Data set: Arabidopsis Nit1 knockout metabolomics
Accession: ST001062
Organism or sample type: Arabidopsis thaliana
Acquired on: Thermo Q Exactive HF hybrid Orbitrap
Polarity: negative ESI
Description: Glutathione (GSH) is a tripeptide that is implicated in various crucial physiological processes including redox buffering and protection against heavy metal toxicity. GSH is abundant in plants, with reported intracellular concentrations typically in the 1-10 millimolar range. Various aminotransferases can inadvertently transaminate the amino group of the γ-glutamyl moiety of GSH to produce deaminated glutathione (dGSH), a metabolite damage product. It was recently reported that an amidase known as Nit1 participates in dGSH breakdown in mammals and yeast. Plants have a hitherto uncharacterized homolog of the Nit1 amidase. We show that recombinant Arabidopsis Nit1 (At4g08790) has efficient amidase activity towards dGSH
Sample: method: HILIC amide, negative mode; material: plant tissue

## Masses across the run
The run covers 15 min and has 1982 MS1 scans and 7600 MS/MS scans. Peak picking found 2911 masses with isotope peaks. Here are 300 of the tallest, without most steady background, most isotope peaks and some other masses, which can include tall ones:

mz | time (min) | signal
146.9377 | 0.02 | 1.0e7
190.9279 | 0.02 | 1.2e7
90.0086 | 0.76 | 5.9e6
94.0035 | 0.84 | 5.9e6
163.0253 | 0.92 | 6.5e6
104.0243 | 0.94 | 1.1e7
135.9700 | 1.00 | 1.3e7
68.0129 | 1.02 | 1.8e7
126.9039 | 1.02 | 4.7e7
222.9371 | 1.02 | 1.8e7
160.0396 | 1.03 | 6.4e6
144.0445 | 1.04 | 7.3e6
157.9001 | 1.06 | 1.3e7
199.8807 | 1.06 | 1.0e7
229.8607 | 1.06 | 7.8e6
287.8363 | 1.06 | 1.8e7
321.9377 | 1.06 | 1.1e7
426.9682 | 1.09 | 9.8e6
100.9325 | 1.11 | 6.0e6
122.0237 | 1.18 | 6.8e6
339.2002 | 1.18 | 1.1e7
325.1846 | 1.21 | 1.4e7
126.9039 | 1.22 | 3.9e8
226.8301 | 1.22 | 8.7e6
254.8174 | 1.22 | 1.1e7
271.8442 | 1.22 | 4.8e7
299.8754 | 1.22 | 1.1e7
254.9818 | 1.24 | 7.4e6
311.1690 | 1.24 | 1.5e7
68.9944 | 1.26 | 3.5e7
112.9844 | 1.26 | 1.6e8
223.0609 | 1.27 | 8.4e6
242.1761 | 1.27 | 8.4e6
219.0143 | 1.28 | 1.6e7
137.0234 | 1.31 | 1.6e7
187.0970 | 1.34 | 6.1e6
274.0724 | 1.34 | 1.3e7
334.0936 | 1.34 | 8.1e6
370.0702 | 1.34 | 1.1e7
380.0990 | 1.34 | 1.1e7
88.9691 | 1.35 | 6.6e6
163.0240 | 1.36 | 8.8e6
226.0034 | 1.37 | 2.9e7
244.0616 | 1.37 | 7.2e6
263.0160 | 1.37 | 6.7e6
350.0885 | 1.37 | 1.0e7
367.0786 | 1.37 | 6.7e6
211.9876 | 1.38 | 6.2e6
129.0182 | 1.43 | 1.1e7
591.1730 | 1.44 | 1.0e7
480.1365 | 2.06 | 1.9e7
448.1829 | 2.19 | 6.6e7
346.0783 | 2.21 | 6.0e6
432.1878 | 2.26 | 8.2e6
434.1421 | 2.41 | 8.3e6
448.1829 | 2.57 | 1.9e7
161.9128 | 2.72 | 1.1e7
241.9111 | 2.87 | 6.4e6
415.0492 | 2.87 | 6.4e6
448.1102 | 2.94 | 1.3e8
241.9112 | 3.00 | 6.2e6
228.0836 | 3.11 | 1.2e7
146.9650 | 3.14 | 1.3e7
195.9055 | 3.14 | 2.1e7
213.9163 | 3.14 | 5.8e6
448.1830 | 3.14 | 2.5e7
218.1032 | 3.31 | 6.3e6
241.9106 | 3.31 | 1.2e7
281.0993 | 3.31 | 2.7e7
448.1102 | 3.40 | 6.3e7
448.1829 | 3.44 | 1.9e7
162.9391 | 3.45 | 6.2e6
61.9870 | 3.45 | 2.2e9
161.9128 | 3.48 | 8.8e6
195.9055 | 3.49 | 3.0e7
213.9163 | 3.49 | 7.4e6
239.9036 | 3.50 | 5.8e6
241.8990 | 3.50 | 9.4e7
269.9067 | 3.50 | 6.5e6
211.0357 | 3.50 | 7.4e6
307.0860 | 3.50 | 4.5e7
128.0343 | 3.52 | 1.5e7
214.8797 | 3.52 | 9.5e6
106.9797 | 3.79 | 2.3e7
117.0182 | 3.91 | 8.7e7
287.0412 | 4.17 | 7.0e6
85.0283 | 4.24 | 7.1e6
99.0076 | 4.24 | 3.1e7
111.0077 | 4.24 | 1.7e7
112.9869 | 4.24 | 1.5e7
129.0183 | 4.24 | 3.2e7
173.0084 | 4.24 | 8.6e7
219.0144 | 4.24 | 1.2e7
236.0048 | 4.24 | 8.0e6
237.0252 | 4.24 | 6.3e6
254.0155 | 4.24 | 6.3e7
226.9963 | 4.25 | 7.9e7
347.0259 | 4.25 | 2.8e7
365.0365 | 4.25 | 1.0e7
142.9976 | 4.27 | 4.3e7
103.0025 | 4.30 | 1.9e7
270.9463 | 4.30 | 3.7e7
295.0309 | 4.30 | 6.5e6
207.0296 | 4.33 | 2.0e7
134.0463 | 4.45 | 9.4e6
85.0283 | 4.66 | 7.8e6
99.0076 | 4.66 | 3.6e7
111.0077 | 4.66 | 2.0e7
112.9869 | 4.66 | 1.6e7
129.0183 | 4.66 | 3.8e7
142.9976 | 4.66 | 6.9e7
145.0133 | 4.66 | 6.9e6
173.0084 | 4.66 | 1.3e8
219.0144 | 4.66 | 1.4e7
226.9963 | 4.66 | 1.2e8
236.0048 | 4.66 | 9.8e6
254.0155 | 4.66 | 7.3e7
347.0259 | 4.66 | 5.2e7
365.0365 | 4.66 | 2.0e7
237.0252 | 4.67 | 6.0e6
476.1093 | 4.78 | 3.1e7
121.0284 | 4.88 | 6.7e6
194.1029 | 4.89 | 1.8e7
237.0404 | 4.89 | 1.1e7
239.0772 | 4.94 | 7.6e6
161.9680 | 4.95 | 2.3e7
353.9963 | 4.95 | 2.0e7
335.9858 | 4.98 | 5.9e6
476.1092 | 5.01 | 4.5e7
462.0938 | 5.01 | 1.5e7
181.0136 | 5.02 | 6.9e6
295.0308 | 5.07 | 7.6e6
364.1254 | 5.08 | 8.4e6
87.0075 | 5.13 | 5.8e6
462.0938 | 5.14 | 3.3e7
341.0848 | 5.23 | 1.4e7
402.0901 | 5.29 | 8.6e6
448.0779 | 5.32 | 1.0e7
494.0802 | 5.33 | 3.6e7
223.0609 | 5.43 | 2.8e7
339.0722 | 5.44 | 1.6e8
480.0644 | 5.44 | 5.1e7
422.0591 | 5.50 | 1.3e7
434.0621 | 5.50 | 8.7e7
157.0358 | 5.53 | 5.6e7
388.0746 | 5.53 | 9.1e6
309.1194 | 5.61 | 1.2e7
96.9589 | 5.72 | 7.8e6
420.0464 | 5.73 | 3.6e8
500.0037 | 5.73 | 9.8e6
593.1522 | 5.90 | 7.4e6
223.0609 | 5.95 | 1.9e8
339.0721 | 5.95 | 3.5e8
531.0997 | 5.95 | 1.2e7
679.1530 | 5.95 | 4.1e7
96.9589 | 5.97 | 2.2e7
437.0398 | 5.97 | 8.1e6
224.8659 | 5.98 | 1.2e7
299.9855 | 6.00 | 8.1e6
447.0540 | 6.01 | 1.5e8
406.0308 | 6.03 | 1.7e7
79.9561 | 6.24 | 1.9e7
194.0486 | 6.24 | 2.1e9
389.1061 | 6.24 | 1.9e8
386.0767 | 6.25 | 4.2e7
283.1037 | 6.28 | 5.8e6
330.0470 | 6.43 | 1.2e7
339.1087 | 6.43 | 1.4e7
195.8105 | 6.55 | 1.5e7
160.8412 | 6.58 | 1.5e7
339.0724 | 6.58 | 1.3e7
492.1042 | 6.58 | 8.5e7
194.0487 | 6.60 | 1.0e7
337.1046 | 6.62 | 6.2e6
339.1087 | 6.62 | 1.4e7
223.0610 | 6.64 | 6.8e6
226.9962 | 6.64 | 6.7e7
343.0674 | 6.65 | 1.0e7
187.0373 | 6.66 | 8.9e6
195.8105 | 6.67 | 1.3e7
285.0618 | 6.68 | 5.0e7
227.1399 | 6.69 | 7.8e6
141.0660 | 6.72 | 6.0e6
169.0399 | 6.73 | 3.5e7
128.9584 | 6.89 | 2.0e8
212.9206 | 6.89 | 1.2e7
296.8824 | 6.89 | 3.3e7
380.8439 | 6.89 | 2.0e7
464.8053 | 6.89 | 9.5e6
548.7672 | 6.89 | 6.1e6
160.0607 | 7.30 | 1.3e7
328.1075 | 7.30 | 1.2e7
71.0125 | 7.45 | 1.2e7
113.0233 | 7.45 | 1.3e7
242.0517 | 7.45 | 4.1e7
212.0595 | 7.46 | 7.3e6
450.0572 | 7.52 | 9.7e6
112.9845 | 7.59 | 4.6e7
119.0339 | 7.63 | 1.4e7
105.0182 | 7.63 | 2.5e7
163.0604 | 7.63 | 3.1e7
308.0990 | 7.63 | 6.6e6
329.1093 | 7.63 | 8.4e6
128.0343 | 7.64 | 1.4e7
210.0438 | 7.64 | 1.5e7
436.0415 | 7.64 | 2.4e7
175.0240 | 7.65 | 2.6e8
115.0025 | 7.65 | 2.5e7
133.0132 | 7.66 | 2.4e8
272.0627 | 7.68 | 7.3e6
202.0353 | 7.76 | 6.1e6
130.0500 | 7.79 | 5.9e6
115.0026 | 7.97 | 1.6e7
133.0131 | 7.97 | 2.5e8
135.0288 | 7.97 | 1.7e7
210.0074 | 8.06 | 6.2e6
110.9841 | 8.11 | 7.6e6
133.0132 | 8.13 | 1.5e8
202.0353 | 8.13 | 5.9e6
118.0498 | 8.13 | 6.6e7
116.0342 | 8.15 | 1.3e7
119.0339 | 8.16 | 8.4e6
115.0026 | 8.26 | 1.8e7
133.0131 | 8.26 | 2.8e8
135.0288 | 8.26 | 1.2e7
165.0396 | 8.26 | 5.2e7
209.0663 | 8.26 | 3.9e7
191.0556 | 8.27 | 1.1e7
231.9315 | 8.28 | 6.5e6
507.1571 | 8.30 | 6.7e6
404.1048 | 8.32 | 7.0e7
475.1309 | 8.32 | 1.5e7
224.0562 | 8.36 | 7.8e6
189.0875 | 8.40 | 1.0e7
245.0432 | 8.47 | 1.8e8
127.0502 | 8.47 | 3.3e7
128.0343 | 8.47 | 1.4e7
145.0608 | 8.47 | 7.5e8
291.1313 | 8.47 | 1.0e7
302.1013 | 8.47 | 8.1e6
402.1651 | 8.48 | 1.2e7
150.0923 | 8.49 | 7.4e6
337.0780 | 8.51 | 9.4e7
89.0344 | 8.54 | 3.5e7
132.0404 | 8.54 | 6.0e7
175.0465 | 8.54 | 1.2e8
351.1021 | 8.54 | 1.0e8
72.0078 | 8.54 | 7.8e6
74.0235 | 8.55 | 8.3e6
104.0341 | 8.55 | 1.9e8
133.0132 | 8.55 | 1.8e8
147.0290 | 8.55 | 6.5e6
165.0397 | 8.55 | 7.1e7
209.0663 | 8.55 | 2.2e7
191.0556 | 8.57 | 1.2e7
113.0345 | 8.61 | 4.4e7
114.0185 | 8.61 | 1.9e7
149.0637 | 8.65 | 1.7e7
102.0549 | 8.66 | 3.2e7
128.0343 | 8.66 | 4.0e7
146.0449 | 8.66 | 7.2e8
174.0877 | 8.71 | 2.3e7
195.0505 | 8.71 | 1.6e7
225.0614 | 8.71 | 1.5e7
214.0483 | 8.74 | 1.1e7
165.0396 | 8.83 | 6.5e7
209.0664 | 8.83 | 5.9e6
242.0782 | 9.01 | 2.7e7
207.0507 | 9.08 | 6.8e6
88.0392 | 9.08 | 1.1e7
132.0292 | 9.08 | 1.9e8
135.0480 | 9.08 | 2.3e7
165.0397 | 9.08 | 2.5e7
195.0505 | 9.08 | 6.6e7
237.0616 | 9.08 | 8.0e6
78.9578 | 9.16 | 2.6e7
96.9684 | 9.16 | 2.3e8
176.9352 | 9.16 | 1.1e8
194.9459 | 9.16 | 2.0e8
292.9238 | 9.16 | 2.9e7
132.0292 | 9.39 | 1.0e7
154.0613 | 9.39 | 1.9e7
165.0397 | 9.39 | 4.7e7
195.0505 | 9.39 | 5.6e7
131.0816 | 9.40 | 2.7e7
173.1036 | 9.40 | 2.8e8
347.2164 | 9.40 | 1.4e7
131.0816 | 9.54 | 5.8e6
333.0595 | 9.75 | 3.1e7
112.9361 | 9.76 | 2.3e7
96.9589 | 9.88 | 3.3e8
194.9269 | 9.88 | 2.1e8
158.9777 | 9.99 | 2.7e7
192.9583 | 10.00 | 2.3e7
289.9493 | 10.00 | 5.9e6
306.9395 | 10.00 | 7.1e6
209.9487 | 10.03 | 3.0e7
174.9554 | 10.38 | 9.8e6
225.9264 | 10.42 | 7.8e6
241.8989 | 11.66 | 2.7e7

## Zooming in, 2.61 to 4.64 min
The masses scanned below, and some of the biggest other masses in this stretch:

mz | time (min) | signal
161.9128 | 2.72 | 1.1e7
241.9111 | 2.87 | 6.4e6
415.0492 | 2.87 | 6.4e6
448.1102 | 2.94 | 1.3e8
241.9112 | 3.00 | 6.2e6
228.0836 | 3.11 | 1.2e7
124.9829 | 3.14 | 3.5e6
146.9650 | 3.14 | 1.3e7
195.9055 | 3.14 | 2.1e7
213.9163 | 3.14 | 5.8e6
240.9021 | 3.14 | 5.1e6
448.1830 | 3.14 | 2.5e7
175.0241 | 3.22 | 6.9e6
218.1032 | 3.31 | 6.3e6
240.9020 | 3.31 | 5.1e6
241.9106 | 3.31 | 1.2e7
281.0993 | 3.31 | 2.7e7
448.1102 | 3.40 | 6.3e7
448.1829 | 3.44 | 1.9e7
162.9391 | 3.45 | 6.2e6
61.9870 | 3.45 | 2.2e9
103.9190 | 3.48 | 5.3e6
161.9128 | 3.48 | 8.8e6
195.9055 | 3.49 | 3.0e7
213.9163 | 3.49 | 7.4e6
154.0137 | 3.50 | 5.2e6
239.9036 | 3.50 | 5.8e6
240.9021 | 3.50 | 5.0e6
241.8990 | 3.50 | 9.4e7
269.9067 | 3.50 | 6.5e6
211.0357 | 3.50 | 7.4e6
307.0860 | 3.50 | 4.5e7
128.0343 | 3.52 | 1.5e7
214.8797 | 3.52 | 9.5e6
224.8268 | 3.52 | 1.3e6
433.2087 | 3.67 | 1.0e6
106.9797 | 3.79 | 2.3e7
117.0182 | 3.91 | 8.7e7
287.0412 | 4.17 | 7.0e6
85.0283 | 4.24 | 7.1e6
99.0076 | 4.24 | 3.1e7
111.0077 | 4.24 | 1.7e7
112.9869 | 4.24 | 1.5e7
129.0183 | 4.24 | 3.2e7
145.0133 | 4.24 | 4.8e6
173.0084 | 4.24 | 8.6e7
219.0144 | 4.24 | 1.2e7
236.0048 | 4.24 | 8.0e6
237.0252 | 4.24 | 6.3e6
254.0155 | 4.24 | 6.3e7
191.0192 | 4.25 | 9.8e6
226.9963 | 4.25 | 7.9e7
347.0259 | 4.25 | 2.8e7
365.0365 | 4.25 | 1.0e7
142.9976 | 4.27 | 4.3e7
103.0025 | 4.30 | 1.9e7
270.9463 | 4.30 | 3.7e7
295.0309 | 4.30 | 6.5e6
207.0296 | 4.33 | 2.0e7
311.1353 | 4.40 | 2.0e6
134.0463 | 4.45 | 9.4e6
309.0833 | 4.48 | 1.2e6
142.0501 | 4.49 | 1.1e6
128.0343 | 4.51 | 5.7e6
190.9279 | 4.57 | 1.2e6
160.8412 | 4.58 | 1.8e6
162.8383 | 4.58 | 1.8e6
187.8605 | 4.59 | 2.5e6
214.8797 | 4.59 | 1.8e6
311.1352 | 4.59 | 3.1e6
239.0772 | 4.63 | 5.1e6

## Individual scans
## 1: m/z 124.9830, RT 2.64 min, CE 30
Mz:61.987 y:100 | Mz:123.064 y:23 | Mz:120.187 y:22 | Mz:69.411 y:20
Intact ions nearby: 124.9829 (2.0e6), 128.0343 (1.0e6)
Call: Likely inorganic or metal-containing ion. A better scan would help confirm this.

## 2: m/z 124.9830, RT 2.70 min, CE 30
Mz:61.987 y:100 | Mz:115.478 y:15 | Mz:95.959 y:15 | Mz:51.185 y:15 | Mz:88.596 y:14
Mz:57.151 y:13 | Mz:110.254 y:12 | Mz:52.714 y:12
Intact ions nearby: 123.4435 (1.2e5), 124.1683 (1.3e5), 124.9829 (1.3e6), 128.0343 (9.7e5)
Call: Likely inorganic or metal-containing ion. A better scan would help confirm this.

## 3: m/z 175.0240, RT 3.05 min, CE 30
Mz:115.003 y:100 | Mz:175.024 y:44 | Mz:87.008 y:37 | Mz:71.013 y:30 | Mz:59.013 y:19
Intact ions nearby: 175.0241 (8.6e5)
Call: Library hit: Ascorbic acid; C6H8O6; [M-H]-; O=C1OC(C(O)CO)C(O)=C1O. Ambiguous: OCC(O)c1oc(O)c(O)c1O fits too.
Fragment ions: 175.024 C6H7O6- (precursor); 115.003 C4H3O4- loss of C2H4O2; 87.008 C3H3O3- loss of C3H4O3; 71.013 C3H3O2-; 59.013 C2H3O2-

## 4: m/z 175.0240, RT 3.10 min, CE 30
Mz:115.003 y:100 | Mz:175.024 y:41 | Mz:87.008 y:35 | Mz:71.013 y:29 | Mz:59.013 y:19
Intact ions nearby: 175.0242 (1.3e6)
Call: Ascorbic acid, C6H8O6, [M-H]-, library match (level 2). SMILES O=C1OC(C(O)CO)C(O)=C1O The spectrum does not separate it from OCC(O)c1oc(O)c(O)c1O.
Fragment ions: 175.024 C6H7O6- (precursor); 115.003 C4H3O4- loss of C2H4O2; 87.008 C3H3O3- loss of C3H4O3; 71.013 C3H3O2-; 59.013 C2H3O2-

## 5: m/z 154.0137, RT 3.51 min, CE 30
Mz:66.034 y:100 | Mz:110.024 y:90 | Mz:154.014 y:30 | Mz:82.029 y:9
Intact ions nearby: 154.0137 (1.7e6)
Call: Ion C6H4NO4-, likely [M-H]- of C6H5NO4; structure open.
Fragment ions: 154.014 C6H4NO4- (precursor); 110.024 C5H4NO2- loss of CO2; 82.029 C4H4NO- loss of C2O3; 66.034 C4H4N- loss of C2O4
Chance of each structure for C6H5NO4 [M-H]-: Citrazinic acid, O=C(O)c1cc(O)[nH]c(=O)c1, p=14%; O=C(O)C1=CC(O)C(=O)N=C1 (in silico), p=3%; none of these, p=83%

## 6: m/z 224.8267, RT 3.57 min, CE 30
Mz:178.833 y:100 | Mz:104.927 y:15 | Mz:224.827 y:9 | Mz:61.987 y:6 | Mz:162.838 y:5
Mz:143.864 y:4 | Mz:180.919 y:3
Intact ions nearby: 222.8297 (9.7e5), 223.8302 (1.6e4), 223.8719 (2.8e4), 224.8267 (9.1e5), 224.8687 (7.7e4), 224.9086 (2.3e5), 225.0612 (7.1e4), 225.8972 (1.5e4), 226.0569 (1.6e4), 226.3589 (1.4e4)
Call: Likely inorganic or metal-containing ion.

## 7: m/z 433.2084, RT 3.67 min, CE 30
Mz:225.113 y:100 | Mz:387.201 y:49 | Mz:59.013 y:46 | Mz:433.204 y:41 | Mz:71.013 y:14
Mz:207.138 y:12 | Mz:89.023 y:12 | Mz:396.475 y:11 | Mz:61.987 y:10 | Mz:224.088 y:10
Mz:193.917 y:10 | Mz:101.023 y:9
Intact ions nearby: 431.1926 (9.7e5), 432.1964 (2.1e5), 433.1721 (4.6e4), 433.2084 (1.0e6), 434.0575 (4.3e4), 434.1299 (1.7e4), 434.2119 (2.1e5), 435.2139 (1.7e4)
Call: The ion is C20H33O10-.
Fragment ions: 433.204 C20H33O10- (precursor); 387.201 C19H31O8- loss of CH2O2; 225.113 C12H17O4-; 207.138 C13H19O2-; 101.023 C4H5O3-; 89.023 C3H5O3-; 71.013 C3H3O2-; 59.013 C2H3O2-

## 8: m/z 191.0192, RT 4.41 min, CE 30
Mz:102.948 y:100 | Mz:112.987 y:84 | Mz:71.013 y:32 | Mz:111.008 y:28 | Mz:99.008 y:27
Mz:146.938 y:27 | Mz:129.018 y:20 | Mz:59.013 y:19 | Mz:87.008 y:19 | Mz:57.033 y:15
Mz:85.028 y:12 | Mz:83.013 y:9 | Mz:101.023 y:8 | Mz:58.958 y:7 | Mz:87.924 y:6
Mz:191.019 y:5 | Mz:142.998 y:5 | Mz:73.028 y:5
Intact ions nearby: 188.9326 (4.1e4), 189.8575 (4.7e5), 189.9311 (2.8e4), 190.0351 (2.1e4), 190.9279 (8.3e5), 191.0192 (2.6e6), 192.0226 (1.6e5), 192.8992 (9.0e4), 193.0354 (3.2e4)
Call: The ion is C6H7O7-.
Fragment ions: 191.019 C6H7O7- (precursor); 142.998 C5H3O5- loss of CH4O2; 129.018 C5H5O4- loss of CH2O3; 112.987 C4HO4- loss of C2H6O3; 111.008 C5H3O3- loss of CH4O4; 101.023 C4H5O3- loss of C2H2O4; 99.008 C4H3O3- loss of C2H4O4; 87.008 C3H3O3-; 85.028 C4H5O2-; 83.013 C4H3O2-; 73.028 C3H5O2-; 71.013 C3H3O2-; 59.013 C2H3O2-; 57.033 C3H5O-

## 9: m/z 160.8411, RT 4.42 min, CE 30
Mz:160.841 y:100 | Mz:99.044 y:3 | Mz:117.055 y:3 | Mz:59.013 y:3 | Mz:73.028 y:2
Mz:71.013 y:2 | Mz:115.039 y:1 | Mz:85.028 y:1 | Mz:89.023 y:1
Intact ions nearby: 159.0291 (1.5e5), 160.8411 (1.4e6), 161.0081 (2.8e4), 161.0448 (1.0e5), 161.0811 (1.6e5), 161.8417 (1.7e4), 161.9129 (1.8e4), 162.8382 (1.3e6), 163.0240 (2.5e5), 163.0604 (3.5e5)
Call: No confident formula. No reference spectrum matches.

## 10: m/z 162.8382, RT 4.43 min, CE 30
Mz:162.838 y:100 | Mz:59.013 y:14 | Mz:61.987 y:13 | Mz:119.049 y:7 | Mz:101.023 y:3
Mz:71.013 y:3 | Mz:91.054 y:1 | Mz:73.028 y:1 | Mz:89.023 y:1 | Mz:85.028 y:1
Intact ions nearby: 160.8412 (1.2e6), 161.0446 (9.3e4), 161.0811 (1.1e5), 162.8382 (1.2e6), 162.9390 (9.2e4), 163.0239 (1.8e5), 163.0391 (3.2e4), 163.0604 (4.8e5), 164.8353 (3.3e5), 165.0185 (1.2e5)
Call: No confident formula. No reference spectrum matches.

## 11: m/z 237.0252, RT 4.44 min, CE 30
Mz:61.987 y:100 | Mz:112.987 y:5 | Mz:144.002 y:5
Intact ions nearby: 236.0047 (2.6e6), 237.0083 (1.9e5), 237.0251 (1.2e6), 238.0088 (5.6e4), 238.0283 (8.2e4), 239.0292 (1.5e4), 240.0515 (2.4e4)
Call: Likely inorganic or metal-containing ion.

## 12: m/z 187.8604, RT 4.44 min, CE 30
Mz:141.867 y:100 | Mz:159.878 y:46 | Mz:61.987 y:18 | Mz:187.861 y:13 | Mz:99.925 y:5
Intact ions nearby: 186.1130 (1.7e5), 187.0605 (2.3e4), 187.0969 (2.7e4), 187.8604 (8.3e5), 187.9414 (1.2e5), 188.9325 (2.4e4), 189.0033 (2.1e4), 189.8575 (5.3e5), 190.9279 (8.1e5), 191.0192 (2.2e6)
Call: Likely inorganic or metal-containing ion.

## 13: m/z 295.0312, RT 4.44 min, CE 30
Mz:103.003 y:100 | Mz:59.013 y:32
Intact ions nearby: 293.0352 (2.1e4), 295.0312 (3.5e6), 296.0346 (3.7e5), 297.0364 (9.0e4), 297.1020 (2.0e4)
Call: Ion formula probably C9H11O11-. A better scan would help confirm this.
Fragment ions: 103.003 C3H3O4-; 59.013 C2H3O2-
Chance of each structure for C9H12O11 [M-H]-: O=C1OC(O)(CO)C(=O)OC(O)(CO)C(=O)OC1CO, p=10%; O=COC1OC(OC(C(=O)O)C(=O)O)C(O)C(O)C1O, p=5%; none of these, p=85%

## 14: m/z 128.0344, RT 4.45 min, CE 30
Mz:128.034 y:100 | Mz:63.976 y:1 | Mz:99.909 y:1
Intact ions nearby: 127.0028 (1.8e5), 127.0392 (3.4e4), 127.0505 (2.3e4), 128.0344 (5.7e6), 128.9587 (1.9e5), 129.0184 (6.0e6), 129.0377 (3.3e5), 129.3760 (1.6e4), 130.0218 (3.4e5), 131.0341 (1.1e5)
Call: The ion is C5H6NO3-. A better scan would help confirm this.

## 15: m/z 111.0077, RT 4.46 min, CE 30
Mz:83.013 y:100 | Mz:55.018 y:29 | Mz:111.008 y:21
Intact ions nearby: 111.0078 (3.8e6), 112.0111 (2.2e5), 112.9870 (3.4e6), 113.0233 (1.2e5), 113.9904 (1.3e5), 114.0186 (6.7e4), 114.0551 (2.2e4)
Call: Ion C5H3O3-, likely [M-H]- of C5H4O3; structure open. A better scan would help confirm this.
Fragment ions: 111.008 C5H3O3- (precursor); 83.013 C4H3O2- loss of CO; 55.018 C3H3O- loss of C2O2

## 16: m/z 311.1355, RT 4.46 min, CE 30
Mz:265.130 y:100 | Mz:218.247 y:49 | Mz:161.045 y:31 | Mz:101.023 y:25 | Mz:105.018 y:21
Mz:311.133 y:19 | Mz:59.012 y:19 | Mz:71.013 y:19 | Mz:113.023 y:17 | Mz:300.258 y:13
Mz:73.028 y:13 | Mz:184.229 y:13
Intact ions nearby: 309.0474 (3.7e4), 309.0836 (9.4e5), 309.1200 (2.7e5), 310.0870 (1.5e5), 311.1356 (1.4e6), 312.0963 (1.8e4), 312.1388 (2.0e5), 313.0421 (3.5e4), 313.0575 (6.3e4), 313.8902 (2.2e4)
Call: The ion is C12H23O9-.

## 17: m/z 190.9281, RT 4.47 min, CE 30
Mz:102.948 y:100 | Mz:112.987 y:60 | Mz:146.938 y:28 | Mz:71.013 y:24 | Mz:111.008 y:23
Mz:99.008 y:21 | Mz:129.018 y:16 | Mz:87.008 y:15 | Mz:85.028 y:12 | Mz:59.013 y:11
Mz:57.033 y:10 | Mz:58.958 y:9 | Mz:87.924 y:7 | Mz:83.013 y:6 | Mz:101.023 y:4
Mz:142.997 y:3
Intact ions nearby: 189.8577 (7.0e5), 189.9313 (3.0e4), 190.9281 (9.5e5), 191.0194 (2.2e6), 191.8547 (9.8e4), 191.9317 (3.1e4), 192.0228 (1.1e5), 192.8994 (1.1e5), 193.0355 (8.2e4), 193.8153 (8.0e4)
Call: Likely inorganic or metal-containing ion. A better scan would help confirm this. The spectrum may be mixed.

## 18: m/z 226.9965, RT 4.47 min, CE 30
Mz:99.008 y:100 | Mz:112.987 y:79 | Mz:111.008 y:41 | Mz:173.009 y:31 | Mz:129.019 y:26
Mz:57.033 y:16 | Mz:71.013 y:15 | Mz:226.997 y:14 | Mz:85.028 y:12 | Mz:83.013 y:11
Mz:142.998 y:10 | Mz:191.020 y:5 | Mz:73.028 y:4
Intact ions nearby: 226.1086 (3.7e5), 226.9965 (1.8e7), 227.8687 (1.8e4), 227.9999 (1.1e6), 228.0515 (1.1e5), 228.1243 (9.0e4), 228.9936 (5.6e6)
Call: Ion C6H8ClO7-, likely [M-H]- of C6H9ClO7; structure open.
Fragment ions: 226.997 C6H8ClO7- (precursor); 191.020 C6H7O7- loss of HCl; 173.009 C6H5O6-; 142.998 C5H3O5-; 129.019 C5H5O4- loss of CH3ClO3; 112.987 C4HO4-; 111.008 C5H3O3-; 99.008 C4H3O3-; 85.028 C4H5O2-; 83.013 C4H3O2-; 73.028 C3H5O2-; 71.013 C3H3O2-; 57.033 C3H5O-
Chance of each structure: O=C1OC(C(O)CO)C2(O)OC12O as [M+Cl]-, p=8%; 5-[(1S)-1,2-dihydroxyethyl]-4-hydroperoxyoxolane-2,3-dione, O=C1OC(C(O)CO)C(OO)C1=O as [M+Cl]-, p=7%; 5-[(1S)-1,2-dihydroxyethyl]-3,3-dihydroxyoxolane-2,4-dione, O=C1OC(C(O)CO)C(=O)C1(O)O as [M+Cl]-, p=6%; O=C(O)C(O)C(O)C(Cl)C(O)C(=O)O as [M-H]- (in silico), p=4%; none of these, p=75%

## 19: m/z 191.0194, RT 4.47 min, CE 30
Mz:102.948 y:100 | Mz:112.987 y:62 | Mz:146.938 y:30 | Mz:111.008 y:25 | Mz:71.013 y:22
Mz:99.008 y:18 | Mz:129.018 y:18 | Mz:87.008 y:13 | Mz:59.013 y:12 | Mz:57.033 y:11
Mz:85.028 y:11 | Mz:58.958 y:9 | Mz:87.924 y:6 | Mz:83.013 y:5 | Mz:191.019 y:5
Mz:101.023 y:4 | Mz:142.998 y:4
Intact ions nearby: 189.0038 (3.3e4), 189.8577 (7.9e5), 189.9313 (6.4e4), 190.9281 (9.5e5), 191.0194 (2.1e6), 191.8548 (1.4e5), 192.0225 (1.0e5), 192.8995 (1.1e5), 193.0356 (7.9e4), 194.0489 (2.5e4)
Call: The ion is C6H7O7-.
Fragment ions: 191.019 C6H7O7- (precursor); 129.018 C5H5O4- loss of CH2O3; 112.987 C4HO4- loss of C2H6O3; 111.008 C5H3O3- loss of CH4O4; 101.023 C4H5O3- loss of C2H2O4; 99.008 C4H3O3- loss of C2H4O4; 87.008 C3H3O3-; 85.028 C4H5O2-; 83.013 C4H3O2-; 71.013 C3H3O2-; 59.013 C2H3O2-; 57.033 C3H5O-

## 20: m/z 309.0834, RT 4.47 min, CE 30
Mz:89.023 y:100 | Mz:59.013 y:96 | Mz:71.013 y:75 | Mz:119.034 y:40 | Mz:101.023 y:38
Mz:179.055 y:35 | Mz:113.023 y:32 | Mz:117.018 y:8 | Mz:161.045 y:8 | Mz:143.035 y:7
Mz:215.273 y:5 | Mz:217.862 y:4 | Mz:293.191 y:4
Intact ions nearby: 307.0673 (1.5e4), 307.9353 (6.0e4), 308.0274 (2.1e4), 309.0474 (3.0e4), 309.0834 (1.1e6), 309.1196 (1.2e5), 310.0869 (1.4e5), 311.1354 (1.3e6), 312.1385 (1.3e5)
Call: Ion C11H17O10-, likely [M-H]- of C11H18O10; structure open.
Fragment ions: 179.055 C6H11O6-; 161.045 C6H9O5-; 143.035 C6H7O4-; 119.034 C4H7O4-; 117.018 C4H5O4-; 113.023 C5H5O3-; 101.023 C4H5O3-; 89.023 C3H5O3-; 71.013 C3H3O2-; 59.013 C2H3O2-

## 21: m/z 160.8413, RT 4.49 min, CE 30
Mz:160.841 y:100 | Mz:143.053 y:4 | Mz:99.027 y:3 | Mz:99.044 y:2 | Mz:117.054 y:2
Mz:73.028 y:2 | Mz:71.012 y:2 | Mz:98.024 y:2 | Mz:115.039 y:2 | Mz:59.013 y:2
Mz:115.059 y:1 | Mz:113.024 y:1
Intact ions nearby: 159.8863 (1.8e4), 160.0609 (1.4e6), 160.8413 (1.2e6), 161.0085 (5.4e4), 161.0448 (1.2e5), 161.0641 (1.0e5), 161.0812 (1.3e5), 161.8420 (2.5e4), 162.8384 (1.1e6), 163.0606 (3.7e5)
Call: No confident formula. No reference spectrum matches.

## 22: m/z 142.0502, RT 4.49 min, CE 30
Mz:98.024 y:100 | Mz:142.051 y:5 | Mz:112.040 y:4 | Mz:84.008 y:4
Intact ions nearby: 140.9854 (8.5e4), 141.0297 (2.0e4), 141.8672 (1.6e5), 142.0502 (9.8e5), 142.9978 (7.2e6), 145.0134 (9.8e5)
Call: Ion formula probably C6H8NO3-.
Fragment ions: 142.051 C6H8NO3- (precursor); 112.040 C5H6NO2- loss of CH2O; 98.024 C4H4NO2- loss of C2H4O

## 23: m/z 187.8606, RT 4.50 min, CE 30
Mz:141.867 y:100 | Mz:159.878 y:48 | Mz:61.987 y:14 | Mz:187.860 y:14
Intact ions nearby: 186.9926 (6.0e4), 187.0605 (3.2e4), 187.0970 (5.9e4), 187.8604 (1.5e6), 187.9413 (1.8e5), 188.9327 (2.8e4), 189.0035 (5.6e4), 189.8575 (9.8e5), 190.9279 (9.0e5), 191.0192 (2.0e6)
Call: Likely inorganic or metal-containing ion.

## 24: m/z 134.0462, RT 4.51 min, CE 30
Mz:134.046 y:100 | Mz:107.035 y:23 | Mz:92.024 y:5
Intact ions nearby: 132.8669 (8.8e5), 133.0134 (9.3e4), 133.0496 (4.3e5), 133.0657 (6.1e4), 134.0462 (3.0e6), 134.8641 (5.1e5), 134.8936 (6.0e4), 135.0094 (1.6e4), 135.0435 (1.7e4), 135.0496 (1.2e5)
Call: [M-H]- of C5H5N5; best candidate, uncertain: Adenine, Nc1nc[nH]c2ncnc1-2. A better scan would help confirm this.
Fragment ions: 134.046 C5H4N5- (precursor); 107.035 C4H3N4- loss of HCN; 92.024 C4H2N3- loss of CH2N2
Chance of each structure for C5H5N5 [M-H]-: Adenine, Nc1nc[nH]c2ncnc1-2, p=64%; 3H-imidazo[4,5-b]pyrazin-5-amine, Nc1cnc2nc[nH]c2n1, p=5%; 2-Aminopurine, Nc1ncc2[nH]cnc2n1, p=4%; 4-amino-1H-imidazole-5-carboximidoyl isocyanide, [C-]#[N+]C(=N)c1[nH]cnc1N, p=4%; none of these, p=23%

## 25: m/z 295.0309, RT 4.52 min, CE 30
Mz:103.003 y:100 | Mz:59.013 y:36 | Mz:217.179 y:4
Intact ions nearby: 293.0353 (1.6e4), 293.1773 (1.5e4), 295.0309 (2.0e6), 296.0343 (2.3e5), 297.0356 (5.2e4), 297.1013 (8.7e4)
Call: Ion formula probably C9H11O11-. A better scan would help confirm this.
Fragment ions: 103.003 C3H3O4-; 59.013 C2H3O2-
Chance of each structure for C9H12O11 [M-H]-: O=C1OC(O)(CO)C(=O)OC(O)(CO)C(=O)OC1CO, p=10%; O=COC1OC(OC(C(=O)O)C(=O)O)C(O)C(O)C1O, p=5%; none of these, p=85%

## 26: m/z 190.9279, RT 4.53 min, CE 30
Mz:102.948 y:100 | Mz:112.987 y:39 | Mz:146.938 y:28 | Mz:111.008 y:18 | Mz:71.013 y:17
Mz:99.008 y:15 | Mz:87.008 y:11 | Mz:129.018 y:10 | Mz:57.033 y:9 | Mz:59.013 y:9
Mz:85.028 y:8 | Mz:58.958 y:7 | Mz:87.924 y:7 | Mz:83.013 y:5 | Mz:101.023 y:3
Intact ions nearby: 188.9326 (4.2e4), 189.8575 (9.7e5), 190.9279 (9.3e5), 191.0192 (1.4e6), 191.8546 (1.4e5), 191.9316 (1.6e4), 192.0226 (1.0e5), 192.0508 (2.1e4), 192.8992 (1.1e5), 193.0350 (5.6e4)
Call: Likely inorganic or metal-containing ion. The spectrum may be mixed.

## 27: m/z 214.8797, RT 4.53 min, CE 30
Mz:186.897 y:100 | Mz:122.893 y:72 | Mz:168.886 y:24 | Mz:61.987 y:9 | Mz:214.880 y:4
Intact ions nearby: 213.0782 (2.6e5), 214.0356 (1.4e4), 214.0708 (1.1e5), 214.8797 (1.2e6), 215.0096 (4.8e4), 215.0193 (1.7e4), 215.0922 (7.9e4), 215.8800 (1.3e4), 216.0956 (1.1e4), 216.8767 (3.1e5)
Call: Likely inorganic or metal-containing ion.

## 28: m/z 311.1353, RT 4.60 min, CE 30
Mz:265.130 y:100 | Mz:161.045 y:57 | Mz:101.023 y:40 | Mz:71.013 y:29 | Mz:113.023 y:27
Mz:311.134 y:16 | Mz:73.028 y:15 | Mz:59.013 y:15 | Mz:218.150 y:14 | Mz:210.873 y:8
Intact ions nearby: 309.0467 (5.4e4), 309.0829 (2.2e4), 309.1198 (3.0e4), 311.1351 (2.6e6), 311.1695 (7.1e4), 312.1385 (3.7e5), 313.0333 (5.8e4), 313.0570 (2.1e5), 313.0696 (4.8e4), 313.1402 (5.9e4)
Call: The ion is C12H23O9-.
Fragment ions: 311.134 C12H23O9- (precursor); 265.130 C11H21O7- loss of CH2O2; 161.045 C6H9O5-; 113.023 C5H5O3-; 101.023 C4H5O3-; 73.028 C3H5O2-; 71.013 C3H3O2-; 59.013 C2H3O2-

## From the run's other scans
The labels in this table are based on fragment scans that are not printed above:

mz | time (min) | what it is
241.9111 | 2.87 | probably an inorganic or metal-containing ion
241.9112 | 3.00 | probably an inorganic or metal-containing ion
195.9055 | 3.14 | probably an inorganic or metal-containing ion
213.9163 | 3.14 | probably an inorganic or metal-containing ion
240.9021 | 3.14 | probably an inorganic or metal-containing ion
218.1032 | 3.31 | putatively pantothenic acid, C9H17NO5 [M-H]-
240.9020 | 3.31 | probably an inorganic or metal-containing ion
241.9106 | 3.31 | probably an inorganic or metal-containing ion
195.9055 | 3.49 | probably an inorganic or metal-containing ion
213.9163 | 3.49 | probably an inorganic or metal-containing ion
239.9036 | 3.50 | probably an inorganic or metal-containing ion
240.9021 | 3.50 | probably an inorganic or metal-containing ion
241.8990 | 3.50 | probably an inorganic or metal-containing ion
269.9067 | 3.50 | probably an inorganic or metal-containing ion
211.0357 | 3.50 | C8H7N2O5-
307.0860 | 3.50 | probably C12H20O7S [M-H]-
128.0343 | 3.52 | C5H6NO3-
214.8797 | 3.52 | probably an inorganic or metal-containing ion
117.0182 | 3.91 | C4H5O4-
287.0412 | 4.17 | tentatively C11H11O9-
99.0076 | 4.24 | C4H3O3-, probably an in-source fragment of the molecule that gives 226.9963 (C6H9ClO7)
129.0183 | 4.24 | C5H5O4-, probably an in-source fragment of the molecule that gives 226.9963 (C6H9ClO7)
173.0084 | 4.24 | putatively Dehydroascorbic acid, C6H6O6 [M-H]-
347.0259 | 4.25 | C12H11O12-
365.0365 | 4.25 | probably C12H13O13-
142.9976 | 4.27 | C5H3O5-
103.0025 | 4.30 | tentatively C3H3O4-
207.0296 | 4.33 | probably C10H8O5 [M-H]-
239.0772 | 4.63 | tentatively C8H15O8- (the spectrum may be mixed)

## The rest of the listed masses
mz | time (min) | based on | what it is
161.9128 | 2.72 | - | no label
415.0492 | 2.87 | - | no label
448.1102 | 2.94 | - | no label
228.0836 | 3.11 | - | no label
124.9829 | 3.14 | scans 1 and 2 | probably an inorganic or metal-containing ion
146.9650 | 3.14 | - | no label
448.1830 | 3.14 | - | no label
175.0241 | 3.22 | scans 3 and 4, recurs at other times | putatively Ascorbic acid or an isomer, C6H8O6 [M-H]- (perhaps background, or a peak's tail)
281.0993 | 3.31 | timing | probably [M+NO3]- of the molecule that gives 218.1032 (putatively pantothenic acid)
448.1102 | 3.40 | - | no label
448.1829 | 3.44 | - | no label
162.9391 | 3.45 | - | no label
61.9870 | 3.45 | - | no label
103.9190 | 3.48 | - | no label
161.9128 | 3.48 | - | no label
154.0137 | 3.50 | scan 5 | probably C6H5NO4 [M-H]-
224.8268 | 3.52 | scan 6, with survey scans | probably an isotope peak of 222.8297
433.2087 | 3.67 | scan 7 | C20H33O10-
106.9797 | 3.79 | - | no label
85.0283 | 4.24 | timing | probably an in-source fragment of the molecule that gives 226.9963 (C6H9ClO7)
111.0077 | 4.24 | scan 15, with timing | C5H3O3-, probably an in-source fragment of the molecule that gives 226.9963 (C6H9ClO7)
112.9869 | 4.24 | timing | probably an in-source fragment of the molecule that gives 226.9963 (C6H9ClO7)
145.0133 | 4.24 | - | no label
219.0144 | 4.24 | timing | probably [M+HCOO]- of the molecule that gives 173.0084 (putatively Dehydroascorbic acid)
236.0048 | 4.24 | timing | probably [M+NO3]- of the molecule that gives 173.0084 (putatively Dehydroascorbic acid)
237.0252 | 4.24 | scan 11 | probably an inorganic or metal-containing ion
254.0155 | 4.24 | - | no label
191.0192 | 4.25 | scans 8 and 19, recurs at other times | C6H7O7- (perhaps background, or a peak's tail)
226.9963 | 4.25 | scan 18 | probably C6H9ClO7 [M-H]-
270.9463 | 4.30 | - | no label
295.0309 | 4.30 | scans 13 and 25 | tentatively C9H11O11-
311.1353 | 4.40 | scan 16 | probably C12H23O9-
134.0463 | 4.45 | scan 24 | tentatively Adenine, C5H5N5 [M-H]-
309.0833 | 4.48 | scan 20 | probably C11H18O10 [M-H]-
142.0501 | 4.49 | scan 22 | tentatively C6H8NO3-
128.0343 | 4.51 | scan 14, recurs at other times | probably C5H6NO3- (perhaps background, or a peak's tail)
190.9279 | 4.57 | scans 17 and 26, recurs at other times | probably an inorganic or metal-containing ion (perhaps background, or a peak's tail)
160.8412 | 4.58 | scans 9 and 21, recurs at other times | no label (perhaps background, or a peak's tail)
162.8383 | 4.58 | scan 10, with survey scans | probably an isotope peak of 160.8412
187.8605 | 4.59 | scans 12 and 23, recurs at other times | probably an inorganic or metal-containing ion (perhaps background, or a peak's tail)
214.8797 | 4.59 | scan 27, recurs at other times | probably an inorganic or metal-containing ion (perhaps background, or a peak's tail)
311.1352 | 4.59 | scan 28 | C12H23O9-

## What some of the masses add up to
- At 3.31 min, 2 masses probably come from one molecule, putatively pantothenic acid (C9H17NO5): 218.1032 [M-H]- and 281.0993 [M+NO3]-.
- At 4.24 min, 3 masses probably come from one molecule, putatively Dehydroascorbic acid (C6H6O6): 173.0084 [M-H]-, 219.0144 [M+HCOO]- and 236.0048 [M+NO3]-.
- At 4.25 min, 6 masses probably come from one molecule, C6H9ClO7: 226.9963 [M-H]-, 85.0283 fragment, 99.0076 fragment, 111.0077 fragment, 112.9869 fragment and 129.0183 fragment.